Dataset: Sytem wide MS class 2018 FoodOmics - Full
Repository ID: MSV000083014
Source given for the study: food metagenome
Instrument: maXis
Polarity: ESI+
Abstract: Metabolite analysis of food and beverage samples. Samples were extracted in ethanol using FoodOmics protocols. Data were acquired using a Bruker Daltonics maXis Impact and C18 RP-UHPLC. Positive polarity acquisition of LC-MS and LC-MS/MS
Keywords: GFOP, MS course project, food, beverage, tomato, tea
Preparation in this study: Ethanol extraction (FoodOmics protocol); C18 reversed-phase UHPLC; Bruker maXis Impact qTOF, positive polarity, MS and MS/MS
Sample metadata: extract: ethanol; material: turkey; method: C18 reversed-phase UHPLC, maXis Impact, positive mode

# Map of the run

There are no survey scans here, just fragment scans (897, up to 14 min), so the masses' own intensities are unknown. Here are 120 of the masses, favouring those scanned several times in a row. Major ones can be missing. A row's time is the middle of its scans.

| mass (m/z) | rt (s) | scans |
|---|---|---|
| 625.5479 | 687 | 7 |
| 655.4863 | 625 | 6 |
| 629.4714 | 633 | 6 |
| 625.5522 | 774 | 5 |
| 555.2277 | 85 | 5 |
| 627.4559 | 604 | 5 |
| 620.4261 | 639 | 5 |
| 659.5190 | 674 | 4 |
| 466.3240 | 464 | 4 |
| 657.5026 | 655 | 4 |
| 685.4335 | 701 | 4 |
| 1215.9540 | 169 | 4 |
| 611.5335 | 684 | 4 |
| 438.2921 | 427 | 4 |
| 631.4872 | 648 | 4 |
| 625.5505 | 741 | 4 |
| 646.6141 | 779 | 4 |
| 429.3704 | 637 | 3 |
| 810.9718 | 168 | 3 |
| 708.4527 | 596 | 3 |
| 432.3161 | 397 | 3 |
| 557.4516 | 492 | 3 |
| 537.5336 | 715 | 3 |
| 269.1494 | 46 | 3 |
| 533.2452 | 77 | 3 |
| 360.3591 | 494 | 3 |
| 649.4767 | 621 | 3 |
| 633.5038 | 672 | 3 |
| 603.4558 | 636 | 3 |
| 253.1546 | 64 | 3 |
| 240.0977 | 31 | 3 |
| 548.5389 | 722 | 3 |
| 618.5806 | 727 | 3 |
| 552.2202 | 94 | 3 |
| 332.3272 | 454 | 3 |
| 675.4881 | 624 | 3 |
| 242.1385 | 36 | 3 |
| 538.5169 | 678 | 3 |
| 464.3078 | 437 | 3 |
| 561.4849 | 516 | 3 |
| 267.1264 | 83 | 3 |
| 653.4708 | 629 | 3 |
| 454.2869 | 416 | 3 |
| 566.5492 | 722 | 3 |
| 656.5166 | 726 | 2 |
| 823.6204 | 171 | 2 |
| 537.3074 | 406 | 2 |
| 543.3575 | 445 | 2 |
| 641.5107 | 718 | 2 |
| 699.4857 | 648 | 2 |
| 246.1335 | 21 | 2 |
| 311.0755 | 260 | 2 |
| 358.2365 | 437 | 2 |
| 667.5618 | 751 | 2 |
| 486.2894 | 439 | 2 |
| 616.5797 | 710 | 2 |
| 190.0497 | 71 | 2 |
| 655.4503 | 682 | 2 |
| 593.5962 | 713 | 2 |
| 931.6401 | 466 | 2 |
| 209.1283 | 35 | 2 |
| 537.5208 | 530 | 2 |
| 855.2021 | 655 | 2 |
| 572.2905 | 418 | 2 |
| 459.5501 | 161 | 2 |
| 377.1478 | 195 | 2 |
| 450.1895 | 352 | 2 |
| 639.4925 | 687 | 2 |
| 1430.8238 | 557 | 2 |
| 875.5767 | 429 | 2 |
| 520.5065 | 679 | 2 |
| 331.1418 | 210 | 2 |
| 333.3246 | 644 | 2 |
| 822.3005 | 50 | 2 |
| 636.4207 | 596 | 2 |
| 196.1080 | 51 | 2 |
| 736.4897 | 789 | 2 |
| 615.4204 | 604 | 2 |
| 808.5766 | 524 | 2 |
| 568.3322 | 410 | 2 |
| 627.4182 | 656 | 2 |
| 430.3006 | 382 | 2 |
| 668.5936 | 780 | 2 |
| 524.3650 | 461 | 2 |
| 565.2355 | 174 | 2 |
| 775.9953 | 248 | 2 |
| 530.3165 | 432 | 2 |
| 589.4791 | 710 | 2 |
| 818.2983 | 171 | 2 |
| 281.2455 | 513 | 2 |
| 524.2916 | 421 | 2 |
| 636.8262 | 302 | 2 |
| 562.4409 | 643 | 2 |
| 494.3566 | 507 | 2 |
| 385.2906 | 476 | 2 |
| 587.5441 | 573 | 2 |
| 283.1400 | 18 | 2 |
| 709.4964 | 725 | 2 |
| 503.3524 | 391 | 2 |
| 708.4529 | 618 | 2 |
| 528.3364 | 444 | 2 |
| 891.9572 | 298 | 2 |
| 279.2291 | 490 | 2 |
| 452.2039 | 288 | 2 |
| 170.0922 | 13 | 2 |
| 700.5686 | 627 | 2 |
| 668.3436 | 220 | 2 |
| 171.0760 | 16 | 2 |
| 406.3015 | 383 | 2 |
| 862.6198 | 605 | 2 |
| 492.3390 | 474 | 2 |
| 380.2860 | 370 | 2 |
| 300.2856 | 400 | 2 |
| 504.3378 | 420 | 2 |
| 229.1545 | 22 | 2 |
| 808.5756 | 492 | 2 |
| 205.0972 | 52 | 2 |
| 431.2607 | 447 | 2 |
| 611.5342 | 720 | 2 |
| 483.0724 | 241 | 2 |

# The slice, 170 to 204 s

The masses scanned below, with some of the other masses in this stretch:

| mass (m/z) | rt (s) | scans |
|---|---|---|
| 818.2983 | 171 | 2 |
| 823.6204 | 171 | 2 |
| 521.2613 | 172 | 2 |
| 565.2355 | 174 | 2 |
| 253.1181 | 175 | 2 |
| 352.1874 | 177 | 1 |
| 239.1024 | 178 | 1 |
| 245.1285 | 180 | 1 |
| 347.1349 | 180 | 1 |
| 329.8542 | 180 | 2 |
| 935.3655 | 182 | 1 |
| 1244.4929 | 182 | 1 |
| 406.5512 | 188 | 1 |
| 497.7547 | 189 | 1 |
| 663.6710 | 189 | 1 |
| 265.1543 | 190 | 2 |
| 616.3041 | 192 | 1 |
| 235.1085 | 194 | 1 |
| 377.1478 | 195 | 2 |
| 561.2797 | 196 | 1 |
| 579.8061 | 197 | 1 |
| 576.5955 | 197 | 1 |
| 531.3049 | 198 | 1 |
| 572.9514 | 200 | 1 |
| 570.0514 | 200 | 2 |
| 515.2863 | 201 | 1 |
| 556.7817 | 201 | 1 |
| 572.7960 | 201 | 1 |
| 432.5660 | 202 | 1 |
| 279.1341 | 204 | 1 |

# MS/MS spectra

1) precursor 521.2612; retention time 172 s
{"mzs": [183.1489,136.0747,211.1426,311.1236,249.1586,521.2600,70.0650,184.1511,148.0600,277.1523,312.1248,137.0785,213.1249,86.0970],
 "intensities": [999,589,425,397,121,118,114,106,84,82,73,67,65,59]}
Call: C25H37N4O8+; most likely C25H36N4O8 as [M+H]+. No structure assigned. Confidence 1.00. Likely class: Polypeptides.
Possible structures for C25H36N4O8 [M+H]+ (probability): CCC(C)C(NC(=O)C1CCCN1)C(=O)NC(Cc1ccc(O)cc1)C(=O)NC(CCC(=O)O)C(=O)O (in silico): 15% | CC(C)CC(NC(=O)C1CCCN1)C(=O)NC(Cc1ccc(O)cc1)C(=O)NC(CCC(=O)O)C(=O)O (in silico): 9% | other: 76%
Assigned peaks: 521.2600: precursor | 277.1523: C15H21N2O3+ | 249.1586: C14H21N2O2+ | 213.1249: C15H17O+ | 211.1426: C11H19N2O2+ | 183.1489: C10H19N2O+ | 148.0600: C5H10NO4+ | 136.0747: C8H10NO+ | 86.0970: C5H12N+ | 70.0650: C4H8N+

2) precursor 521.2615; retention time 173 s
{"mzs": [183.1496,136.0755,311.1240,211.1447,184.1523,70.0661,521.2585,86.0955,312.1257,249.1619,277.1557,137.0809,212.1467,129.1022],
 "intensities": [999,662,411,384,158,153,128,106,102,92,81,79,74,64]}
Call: C25H37N4O8+; most likely C25H36N4O8 as [M+H]+. No structure assigned. Confidence 0.99. Likely class: Polypeptides.
Possible structures for C25H36N4O8 [M+H]+ (probability): CCC(C)C(NC(=O)C1CCCN1)C(=O)NC(Cc1ccc(O)cc1)C(=O)NC(CCC(=O)O)C(=O)O (in silico): 15% | CC(C)CC(NC(=O)C1CCCN1)C(=O)NC(Cc1ccc(O)cc1)C(=O)NC(CCC(=O)O)C(=O)O (in silico): 9% | other: 76%
Assigned peaks: 521.2585: precursor | 277.1557: C20H21O+ | 249.1619: C19H21+ | 211.1447: C16H19+ | 136.0755: C8H10NO+ | 129.1022: C6H13N2O+ | 86.0955: C5H12N+ | 70.0661: C4H8N+

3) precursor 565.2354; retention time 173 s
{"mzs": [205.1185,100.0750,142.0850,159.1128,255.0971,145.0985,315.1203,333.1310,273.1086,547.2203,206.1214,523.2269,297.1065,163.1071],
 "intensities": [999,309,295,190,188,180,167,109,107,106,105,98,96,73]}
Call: C22H36N4O13, [M+H]+: Aerobactin or an isomer (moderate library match). CC(=O)N(O)CCCCC(NC(=O)CC(O)(CC(=O)NC(CCCCN(O)C(C)=O)C(=O)O)C(=O)O)C(=O)O. (Organic acids and derivatives / Carboxylic acids and derivatives).
Assigned peaks: 547.2203: C22H35N4O12+ | 163.1071: C6H15N2O3+ | 159.1128: C7H15N2O2+ | 145.0985: C11H13+ | 142.0850: C7H12NO2+ | 100.0750: C5H10NO+

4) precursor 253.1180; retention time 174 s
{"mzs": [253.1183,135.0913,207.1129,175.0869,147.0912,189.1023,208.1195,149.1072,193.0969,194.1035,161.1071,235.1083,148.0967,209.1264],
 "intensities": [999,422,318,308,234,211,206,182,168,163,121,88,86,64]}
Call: [M+H]+ of C12H16N2O4; best candidate, uncertain: 3-ethyl-2,5-pyrazinedipropanoic acid, CCc1nc(CCC(=O)O)cnc1CCC(=O)O. Confidence 0.56.
Possible structures for C12H16N2O4 [M+H]+ (probability): 3-ethyl-2,5-pyrazinedipropanoic acid, CCc1nc(CCC(=O)O)cnc1CCC(=O)O: 56% | Cc1nc(CCC(=O)O)c(C)nc1CCC(=O)O: 11% | other: 33%
Assigned peaks: 253.1183: precursor | 209.1264: C11H17N2O2+ | 207.1129: C11H15N2O2+ | 193.0969: C10H13N2O2+ | 189.1023: C11H13N2O+ | 161.1071: C10H13N2+ | 149.1072: C9H13N2+ | 147.0912: C9H11N2+ | 135.0913: C8H11N2+

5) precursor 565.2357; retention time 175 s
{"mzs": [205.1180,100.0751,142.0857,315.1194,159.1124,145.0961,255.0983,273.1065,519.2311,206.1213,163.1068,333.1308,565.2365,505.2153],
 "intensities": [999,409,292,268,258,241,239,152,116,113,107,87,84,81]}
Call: Level 2: Aerobactin | C22H36N4O13 | [M+H]+ | CC(=O)N(O)CCCCC(NC(=O)CC(O)(CC(=O)NC(CCCCN(O)C(C)=O)C(=O)O)C(=O)O)C(=O)O. (Organic acids and derivatives > Carboxylic acids and derivatives).
Assigned peaks: 565.2365: precursor | 273.1065: C11H17N2O6+ | 255.0983: C16H15O3+ | 205.1180: C8H17N2O4+ (piece *NC(CCCCN(O)C(C)=O)C(=O)O) | 163.1068: C6H15N2O3+ | 159.1124: C7H15N2O2+ | 145.0961: C6H13N2O2+ | 142.0857: C7H12NO2+ | 100.0751: C5H10NO+

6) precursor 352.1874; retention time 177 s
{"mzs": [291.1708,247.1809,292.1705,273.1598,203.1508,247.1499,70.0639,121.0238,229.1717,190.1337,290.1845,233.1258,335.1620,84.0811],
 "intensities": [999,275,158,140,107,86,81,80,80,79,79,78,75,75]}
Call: Formula candidates: C14H30N3O5S+, score 0.55. The first would be C14H29N3O5S as [M+H]+. Under C14H30N3O5S+: assigned product ions: 335.1620 C14H27N2O5S+, 291.1708 C13H27N2O3S+, 290.1845 C13H28N3O2S+, 273.1598 C13H25N2O2S+, 247.1809 C12H27N2OS+, 233.1258 C13H17N2O2+, 229.1717 C12H25N2S+, 203.1508 C13H19N2+, 121.0238 C2H5N2O4+, 84.0811 C5H10N+, 70.0639 C4H8N+. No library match.

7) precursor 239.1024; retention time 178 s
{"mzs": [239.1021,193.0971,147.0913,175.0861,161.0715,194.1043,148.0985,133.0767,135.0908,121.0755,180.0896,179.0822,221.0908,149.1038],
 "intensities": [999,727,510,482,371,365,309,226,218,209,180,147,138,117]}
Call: C11H15N2O4+; most likely C11H14N2O4 as [M+H]+. No structure assigned. Confidence 0.82.
Possible structures for C11H14N2O4 [M+H]+ (probability): O=C(O)CCCc1cnc(CCC(=O)O)cn1 (in silico): 6% | 3-[5-(2-carboxyethyl)-6-methylpyrazin-2-yl]propanoic acid, Cc1nc(CCC(=O)O)cnc1CCC(=O)O: 4% | other: 90%
Assigned peaks: 239.1021: precursor | 221.0908: C11H13N2O3+ | 193.0971: C10H13N2O2+ | 175.0861: C10H11N2O+ | 147.0913: C9H11N2+ | 135.0908: C8H11N2+ | 121.0755: C7H9N2+

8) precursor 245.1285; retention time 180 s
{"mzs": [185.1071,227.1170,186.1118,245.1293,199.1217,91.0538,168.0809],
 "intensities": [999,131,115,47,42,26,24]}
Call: C14H17N2O2+; most likely C14H16N2O2 as [M+H]+. No structure assigned. Confidence 0.99.
Assigned peaks: 227.1170: C14H15N2O+ | 199.1217: C13H15N2+ | 185.1071: C12H13N2+

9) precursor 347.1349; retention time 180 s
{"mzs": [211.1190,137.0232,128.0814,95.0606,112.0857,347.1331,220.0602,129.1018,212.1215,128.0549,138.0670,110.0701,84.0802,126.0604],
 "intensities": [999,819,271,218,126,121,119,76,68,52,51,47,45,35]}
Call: C16H19N4O5+; most likely C16H18N4O5 as [M+H]+. No structure assigned. Confidence 0.89.
Assigned peaks: 347.1331: precursor | 220.0602: C11H10NO4+ | 137.0232: C7H5O3+ | 129.1018: C6H13N2O+ | 128.0814: C5H10N3O+ | 112.0857: C5H10N3+ | 110.0701: C5H8N3+ | 95.0606: C5H7N2+ | 84.0802: C5H10N+

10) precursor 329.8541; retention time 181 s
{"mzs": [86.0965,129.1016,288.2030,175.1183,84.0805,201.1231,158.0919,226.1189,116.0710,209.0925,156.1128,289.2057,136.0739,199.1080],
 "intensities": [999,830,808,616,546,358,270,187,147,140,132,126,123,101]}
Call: Fragments with one fitting formula: 116.0710 C5H10NO2+, 86.0965 C5H12N+, 84.0805 C5H10N+. Possible markers: 86.0965 (leucine or isoleucine immonium), 84.0805 (lysine or pipecolate immonium). No formula scored well. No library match.

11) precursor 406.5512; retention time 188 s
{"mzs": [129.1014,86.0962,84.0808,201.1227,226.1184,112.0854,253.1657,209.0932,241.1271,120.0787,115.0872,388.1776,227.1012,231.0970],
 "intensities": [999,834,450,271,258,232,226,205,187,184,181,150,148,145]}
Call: Fragments with one fitting formula: 115.0872 C5H11N2O+, 86.0962 C5H12N+, 84.0808 C5H10N+. Possible markers: 86.0962 (leucine or isoleucine immonium), 84.0808 (lysine or pipecolate immonium). No formula scored well. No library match.

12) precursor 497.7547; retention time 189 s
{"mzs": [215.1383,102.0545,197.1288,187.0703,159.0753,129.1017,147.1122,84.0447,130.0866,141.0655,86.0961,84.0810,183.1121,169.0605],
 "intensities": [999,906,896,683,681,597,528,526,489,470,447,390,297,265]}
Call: Fragments with one fitting formula: 130.0866 C6H12NO2+, 102.0545 C4H8NO2+, 86.0961 C5H12N+, 84.0810 C5H10N+, 84.0447 C4H6NO+. Possible markers: 86.0961 (leucine or isoleucine immonium), 84.0810 (lysine or pipecolate immonium), 84.0447 (glutamate or glutamine fragment). No formula scored well. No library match.

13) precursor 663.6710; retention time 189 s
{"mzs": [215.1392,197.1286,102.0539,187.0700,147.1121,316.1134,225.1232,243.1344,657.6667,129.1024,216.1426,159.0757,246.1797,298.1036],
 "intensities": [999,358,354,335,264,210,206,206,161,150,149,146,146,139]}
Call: Fragments with one fitting formula: 129.1024 C6H13N2O+, 102.0539 C4H8NO2+. Formula candidates: C43H87N2O2+, score 0.29. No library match.

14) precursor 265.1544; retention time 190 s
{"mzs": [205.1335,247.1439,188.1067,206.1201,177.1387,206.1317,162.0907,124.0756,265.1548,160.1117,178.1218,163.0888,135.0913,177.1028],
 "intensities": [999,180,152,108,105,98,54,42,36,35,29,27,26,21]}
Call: Ion formula C14H21N2O3+; adduct and structure open. Confidence 0.98.
Assigned peaks: 265.1548: precursor | 247.1439: C14H19N2O2+ | 205.1335: C12H17N2O+ | 188.1067: C12H14NO+ | 177.1387: C11H17N2+ | 162.0907: C10H12NO+ | 124.0756: C7H10NO+

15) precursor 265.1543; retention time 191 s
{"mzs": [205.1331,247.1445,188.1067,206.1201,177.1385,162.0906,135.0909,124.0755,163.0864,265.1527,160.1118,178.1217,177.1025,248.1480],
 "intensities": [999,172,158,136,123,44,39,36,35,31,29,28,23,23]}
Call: Ion formula C14H21N2O3+; adduct and structure open. Confidence 0.98.
Assigned peaks: 265.1527: precursor | 247.1445: C14H19N2O2+ | 205.1331: C12H17N2O+ | 188.1067: C12H14NO+ | 177.1385: C11H17N2+ | 162.0906: C10H12NO+

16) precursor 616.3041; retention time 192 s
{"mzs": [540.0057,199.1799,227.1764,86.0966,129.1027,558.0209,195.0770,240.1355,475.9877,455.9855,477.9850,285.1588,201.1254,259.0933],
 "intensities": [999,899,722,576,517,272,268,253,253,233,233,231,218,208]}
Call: Fragments with one fitting formula: 129.1027 C6H13N2O+, 86.0966 C5H12N+. Possible markers: 86.0966 (leucine or isoleucine immonium). No formula scored well. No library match.

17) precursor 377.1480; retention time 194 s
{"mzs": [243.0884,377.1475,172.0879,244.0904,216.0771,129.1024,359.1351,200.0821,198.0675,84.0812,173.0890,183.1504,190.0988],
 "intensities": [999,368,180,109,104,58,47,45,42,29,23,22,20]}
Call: [M+H]+ of C17H20N4O6; best candidate, uncertain: Riboflavin, Cc1cc2nc3c(=O)[nH]c(=O)nc-3n(CC(O)C(O)C(O)CO)c2cc1C. Confidence 0.66.
Possible structures for C17H20N4O6 [M+H]+ (probability): Riboflavin, Cc1cc2nc3c(=O)[nH]c(=O)nc-3n(CC(O)C(O)C(O)CO)c2cc1C: 66% | other: 34%
Assigned peaks: 359.1351: C17H19N4O5+ | 216.0771: C16H10N+ | 129.1024: C6H13N2O+

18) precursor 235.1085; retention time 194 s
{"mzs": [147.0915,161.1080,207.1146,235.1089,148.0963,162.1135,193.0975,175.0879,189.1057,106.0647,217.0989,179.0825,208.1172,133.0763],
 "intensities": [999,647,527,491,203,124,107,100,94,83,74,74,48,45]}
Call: Neutral losses: CO to 207.1146, C2H2O to 193.0975, C2H2O3 to 161.1080. Formula candidates: C9H19N2O3S+, score 0.61; C10H20O4P+, score 0.20. The first would be C9H18N2O3S as [M+H]+. Under C9H19N2O3S+: fragment formulas: 217.0989 C9H17N2O2S+, 207.1146 C8H19N2O2S+, 193.0975 C7H17N2O2S+, 189.1057 C8H17N2OS+, 179.0825 C6H15N2O2S+, 175.0879 C7H15N2OS+, 161.1080 C7H17N2S+, 147.0915 C9H11N2+, 133.0763 C8H9N2+, 106.0647 C7H8N+. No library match.

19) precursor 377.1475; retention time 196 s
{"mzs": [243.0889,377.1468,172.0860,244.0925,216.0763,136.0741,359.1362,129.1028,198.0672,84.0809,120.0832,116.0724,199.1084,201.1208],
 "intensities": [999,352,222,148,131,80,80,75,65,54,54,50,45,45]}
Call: C17H20N4O6, seen as [M+H]+; assigned to Riboflavin, Cc1cc2nc3c(=O)[nH]c(=O)nc-3n(CC(O)C(O)C(O)CO)c2cc1C. Confidence 0.91. Likely class: Pteridines and derivatives.
Possible structures for C17H20N4O6 [M+H]+ (probability): Riboflavin, Cc1cc2nc3c(=O)[nH]c(=O)nc-3n(CC(O)C(O)C(O)CO)c2cc1C: 91% | other: 9%
Assigned peaks: 377.1468: precursor | 201.1208: C9H17N2O3+ | 172.0860: C10H10N3+ | 136.0741: C8H10NO+ | 84.0809: C5H10N+

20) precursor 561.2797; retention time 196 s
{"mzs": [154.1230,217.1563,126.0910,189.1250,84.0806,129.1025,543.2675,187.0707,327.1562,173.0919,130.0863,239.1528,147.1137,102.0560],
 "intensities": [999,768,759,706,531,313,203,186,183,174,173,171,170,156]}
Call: Neutral losses: H2O to 543.2675. Fragments with one fitting formula: 130.0863 C6H12NO2+, 129.1025 C6H13N2O+, 84.0806 C5H10N+. Possible markers: 84.0806 (lysine or pipecolate immonium). No formula scored well. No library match.

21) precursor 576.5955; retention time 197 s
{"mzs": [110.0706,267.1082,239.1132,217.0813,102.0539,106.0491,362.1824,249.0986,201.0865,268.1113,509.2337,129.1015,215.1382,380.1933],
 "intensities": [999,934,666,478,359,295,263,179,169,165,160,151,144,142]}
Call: Fragments with one fitting formula: 106.0491 C3H8NO3+, 102.0539 C4H8NO2+. No formula scored well. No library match.

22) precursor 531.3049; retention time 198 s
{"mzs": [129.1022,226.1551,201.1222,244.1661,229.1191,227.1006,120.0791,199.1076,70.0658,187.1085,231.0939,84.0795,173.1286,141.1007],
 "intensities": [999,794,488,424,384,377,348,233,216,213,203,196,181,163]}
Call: Fragments with one fitting formula: 129.1022 C6H13N2O+, 84.0795 C5H10N+, 70.0658 C4H8N+. Possible markers: 84.0795 (lysine or pipecolate immonium), 70.0658 (proline immonium). No formula scored well. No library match.

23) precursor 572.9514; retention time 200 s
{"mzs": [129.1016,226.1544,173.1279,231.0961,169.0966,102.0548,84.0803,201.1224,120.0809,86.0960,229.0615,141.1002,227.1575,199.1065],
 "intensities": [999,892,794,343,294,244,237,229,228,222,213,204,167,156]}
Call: Fragments with one fitting formula: 102.0548 C4H8NO2+, 86.0960 C5H12N+, 84.0803 C5H10N+. Possible markers: 86.0960 (leucine or isoleucine immonium), 84.0803 (lysine or pipecolate immonium). No formula scored well. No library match.

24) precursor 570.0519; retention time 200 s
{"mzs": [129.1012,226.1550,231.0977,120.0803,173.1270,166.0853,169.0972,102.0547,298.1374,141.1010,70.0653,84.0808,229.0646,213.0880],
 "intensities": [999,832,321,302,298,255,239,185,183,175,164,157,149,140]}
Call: Fragments with one fitting formula: 120.0803 C8H10N+, 102.0547 C4H8NO2+, 84.0808 C5H10N+, 70.0653 C4H8N+. Possible markers: 120.0803 (phenylalanine immonium), 84.0808 (lysine or pipecolate immonium), 70.0653 (proline immonium). No formula scored well. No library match.

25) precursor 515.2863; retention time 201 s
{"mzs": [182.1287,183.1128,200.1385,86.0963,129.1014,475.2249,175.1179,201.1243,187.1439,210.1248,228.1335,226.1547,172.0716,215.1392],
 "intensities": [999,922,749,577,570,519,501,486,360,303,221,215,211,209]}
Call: Fragments with one fitting formula: 86.0963 C5H12N+. Possible markers: 86.0963 (leucine or isoleucine immonium). No formula scored well. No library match.

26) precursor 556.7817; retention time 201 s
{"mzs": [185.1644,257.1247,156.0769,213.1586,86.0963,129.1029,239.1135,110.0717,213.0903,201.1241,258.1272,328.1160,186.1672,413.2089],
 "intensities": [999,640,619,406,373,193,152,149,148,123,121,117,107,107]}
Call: Fragments with one fitting formula: 86.0963 C5H12N+. Possible markers: 86.0963 (leucine or isoleucine immonium). No formula scored well. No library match.

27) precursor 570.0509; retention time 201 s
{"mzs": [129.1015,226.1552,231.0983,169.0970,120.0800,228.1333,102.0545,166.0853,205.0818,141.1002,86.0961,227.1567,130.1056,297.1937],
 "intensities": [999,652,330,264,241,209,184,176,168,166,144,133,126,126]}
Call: Fragments with one fitting formula: 120.0800 C8H10N+, 102.0545 C4H8NO2+, 86.0961 C5H12N+. Possible markers: 120.0800 (phenylalanine immonium). No formula scored well. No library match.

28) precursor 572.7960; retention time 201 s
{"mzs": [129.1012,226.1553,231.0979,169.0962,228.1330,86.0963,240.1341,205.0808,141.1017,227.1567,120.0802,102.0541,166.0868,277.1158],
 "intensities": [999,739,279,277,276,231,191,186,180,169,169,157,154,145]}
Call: Fragments with one fitting formula: 120.0802 C8H10N+, 102.0541 C4H8NO2+, 86.0963 C5H12N+. Possible markers: 120.0802 (phenylalanine immonium), 86.0963 (leucine or isoleucine immonium). No formula scored well. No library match.

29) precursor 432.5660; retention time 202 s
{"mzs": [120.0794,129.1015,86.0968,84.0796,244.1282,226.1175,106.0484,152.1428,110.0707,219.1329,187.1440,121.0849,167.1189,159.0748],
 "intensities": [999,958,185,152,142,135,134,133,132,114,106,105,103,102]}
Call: Fragments with one fitting formula: 152.1428 C10H18N+, 106.0484 C3H8NO3+, 86.0968 C5H12N+, 84.0796 C5H10N+. Possible markers: 86.0968 (leucine or isoleucine immonium), 84.0796 (lysine or pipecolate immonium). No formula scored well. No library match.

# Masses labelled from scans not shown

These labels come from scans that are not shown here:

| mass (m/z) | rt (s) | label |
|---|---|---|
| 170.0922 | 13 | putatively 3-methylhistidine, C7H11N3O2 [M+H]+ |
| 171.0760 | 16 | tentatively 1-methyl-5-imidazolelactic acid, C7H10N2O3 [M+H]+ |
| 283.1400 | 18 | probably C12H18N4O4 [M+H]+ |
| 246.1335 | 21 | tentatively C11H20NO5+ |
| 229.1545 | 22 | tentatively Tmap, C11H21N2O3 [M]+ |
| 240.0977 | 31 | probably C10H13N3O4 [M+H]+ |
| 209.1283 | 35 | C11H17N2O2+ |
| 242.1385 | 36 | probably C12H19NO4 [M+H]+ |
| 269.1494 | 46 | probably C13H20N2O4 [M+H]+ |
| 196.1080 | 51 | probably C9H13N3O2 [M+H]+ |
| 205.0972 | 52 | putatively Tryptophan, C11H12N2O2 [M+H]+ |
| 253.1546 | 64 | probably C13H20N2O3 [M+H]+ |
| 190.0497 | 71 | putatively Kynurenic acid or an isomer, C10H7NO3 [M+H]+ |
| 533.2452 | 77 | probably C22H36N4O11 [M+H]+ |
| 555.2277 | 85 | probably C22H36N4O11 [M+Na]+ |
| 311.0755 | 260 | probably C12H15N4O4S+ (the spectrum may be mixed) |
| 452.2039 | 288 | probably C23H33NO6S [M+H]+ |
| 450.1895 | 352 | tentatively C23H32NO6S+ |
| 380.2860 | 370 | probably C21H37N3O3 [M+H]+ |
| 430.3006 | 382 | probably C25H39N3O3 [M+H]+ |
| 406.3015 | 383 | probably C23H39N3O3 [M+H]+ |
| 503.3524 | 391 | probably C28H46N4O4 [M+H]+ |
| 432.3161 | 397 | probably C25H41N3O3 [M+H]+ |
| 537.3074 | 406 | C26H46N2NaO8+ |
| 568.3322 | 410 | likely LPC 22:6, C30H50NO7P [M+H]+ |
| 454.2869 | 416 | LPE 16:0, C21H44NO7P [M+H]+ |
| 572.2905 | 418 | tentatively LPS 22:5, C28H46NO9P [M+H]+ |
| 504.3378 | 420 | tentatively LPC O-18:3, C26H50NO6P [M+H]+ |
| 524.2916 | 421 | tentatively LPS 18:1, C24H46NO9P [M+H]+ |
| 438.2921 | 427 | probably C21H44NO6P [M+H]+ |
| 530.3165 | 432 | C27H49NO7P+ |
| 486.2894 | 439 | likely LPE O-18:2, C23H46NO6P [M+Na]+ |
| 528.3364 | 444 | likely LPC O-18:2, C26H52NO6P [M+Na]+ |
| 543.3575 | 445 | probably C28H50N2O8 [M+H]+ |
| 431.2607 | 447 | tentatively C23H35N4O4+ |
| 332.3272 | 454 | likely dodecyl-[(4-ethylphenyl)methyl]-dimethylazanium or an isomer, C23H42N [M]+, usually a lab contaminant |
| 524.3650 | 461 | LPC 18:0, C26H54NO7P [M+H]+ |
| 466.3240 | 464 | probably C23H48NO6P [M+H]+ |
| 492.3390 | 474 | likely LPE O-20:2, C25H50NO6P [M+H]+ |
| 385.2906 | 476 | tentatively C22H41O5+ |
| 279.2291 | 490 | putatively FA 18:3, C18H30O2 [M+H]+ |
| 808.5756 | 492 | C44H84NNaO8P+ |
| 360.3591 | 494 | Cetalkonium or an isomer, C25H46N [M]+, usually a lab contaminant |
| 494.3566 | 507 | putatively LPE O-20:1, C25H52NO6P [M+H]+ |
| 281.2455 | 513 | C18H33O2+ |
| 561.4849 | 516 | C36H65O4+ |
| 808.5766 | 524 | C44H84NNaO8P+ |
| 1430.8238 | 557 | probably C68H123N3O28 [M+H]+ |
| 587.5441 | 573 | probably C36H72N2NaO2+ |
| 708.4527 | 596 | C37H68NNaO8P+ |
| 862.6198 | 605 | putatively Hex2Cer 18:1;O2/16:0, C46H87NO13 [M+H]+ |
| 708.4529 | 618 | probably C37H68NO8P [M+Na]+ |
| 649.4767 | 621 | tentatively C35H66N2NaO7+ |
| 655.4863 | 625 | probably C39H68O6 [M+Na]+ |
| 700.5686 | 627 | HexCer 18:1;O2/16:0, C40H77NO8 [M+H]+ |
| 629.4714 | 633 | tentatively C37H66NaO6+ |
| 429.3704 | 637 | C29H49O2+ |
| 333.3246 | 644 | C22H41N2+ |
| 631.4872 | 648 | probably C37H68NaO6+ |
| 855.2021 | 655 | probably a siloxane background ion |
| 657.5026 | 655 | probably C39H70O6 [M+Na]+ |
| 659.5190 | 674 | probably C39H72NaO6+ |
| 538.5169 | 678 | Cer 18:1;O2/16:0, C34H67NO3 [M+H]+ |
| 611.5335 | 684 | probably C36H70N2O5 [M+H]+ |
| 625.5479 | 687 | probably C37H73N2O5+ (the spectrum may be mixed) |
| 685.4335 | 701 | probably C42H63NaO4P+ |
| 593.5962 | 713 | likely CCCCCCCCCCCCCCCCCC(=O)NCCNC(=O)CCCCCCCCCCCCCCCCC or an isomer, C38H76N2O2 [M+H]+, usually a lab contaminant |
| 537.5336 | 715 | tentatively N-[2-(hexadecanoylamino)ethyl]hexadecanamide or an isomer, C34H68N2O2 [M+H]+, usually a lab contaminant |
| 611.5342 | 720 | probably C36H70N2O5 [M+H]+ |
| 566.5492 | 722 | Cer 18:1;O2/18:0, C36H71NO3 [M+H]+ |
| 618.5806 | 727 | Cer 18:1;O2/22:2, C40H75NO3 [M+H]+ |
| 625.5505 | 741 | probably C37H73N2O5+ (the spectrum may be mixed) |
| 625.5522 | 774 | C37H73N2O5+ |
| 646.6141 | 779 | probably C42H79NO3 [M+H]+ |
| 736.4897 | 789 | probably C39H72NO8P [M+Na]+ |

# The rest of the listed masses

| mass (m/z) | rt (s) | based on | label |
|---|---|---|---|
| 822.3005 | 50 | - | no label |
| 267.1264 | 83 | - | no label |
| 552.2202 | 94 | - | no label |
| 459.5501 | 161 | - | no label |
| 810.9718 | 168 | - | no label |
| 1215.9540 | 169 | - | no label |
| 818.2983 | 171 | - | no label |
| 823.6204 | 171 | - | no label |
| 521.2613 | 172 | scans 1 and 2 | probably C25H36N4O8 [M+H]+ |
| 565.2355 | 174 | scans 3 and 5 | putatively Aerobactin, C22H36N4O13 [M+H]+ |
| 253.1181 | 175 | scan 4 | tentatively 3-ethyl-2,5-pyrazinedipropanoic acid, C12H16N2O4 [M+H]+ |
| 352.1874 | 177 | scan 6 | no label |
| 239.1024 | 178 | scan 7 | probably C11H14N2O4 [M+H]+ |
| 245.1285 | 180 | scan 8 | probably C14H16N2O2 [M+H]+ |
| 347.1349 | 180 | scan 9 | probably C16H18N4O5 [M+H]+ |
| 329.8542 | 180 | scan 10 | no label |
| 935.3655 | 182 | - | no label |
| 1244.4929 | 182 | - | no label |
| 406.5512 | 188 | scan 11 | no label |
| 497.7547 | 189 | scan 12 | no label |
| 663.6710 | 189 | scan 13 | no label |
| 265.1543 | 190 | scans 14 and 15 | C14H21N2O3+ |
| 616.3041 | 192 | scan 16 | no label |
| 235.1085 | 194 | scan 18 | no label |
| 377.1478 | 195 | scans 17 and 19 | Riboflavin, C17H20N4O6 [M+H]+ |
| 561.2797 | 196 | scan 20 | no label |
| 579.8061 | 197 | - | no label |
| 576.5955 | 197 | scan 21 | no label |
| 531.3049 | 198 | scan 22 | no label |
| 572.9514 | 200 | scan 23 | no label |
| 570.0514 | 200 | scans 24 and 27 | no label |
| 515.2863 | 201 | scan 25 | no label |
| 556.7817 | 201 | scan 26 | no label |
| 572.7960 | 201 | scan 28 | no label |
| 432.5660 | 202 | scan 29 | no label |
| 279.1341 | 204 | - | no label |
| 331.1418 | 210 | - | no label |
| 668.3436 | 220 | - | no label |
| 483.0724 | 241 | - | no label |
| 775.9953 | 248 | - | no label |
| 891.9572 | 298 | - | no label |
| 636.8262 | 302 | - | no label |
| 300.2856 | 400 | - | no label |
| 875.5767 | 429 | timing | probably [2M+H]+ of the molecule that gives 438.2921 (C21H44NO6P) |
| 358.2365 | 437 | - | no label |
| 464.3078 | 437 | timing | probably [M+H]+ of the molecule that gives 486.2894 (likely LPE O-18:2) |
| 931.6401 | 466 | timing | probably [2M+H]+ of the molecule that gives 466.3240 (C23H48NO6P) |
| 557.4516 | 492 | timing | probably [2M+H]+ of the molecule that gives 279.2291 (putatively FA 18:3) |
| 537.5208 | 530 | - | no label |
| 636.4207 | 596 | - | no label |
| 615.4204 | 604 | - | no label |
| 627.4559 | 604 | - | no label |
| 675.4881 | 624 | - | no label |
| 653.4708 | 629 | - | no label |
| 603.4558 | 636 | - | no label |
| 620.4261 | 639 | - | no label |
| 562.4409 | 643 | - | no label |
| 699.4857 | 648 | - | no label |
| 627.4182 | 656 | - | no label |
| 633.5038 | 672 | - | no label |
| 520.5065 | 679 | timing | probably [M+H-H2O]+ of the molecule that gives 538.5169 (Cer 18:1;O2/16:0) |
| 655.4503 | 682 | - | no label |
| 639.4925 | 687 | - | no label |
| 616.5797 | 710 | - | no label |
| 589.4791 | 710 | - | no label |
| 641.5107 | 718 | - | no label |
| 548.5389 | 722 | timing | probably [M+H-H2O]+ of the molecule that gives 566.5492 (Cer 18:1;O2/18:0) |
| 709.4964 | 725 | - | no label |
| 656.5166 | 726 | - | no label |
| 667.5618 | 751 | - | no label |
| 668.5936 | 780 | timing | probably [M+Na]+ of the molecule that gives 646.6141 (C42H79NO3) |

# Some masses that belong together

- At 427 s, 2 masses probably come from one molecule, C21H44NO6P: 438.2921 [M+H]+ and 875.5767 [2M+H]+.
- At 439 s, 2 masses probably come from one molecule, likely LPE O-18:2 (C23H46NO6P): 486.2894 [M+Na]+ and 464.3078 [M+H]+.
- At 464 s, 2 masses probably come from one molecule, C23H48NO6P: 466.3240 [M+H]+ and 931.6401 [2M+H]+.
- At 490 s, 2 masses probably come from one molecule, putatively FA 18:3 (C18H30O2): 279.2291 [M+H]+ and 557.4516 [2M+H]+.
- At 678 s, 2 masses probably come from one molecule, Cer 18:1;O2/16:0 (C34H67NO3): 538.5169 [M+H]+ and 520.5065 [M+H-H2O]+.
- At 722 s, 2 masses probably come from one molecule, Cer 18:1;O2/18:0 (C36H71NO3): 566.5492 [M+H]+ and 548.5389 [M+H-H2O]+.
- At 779 s, 2 masses probably come from one molecule, C42H79NO3: 646.6141 [M+H]+ and 668.5936 [M+Na]+.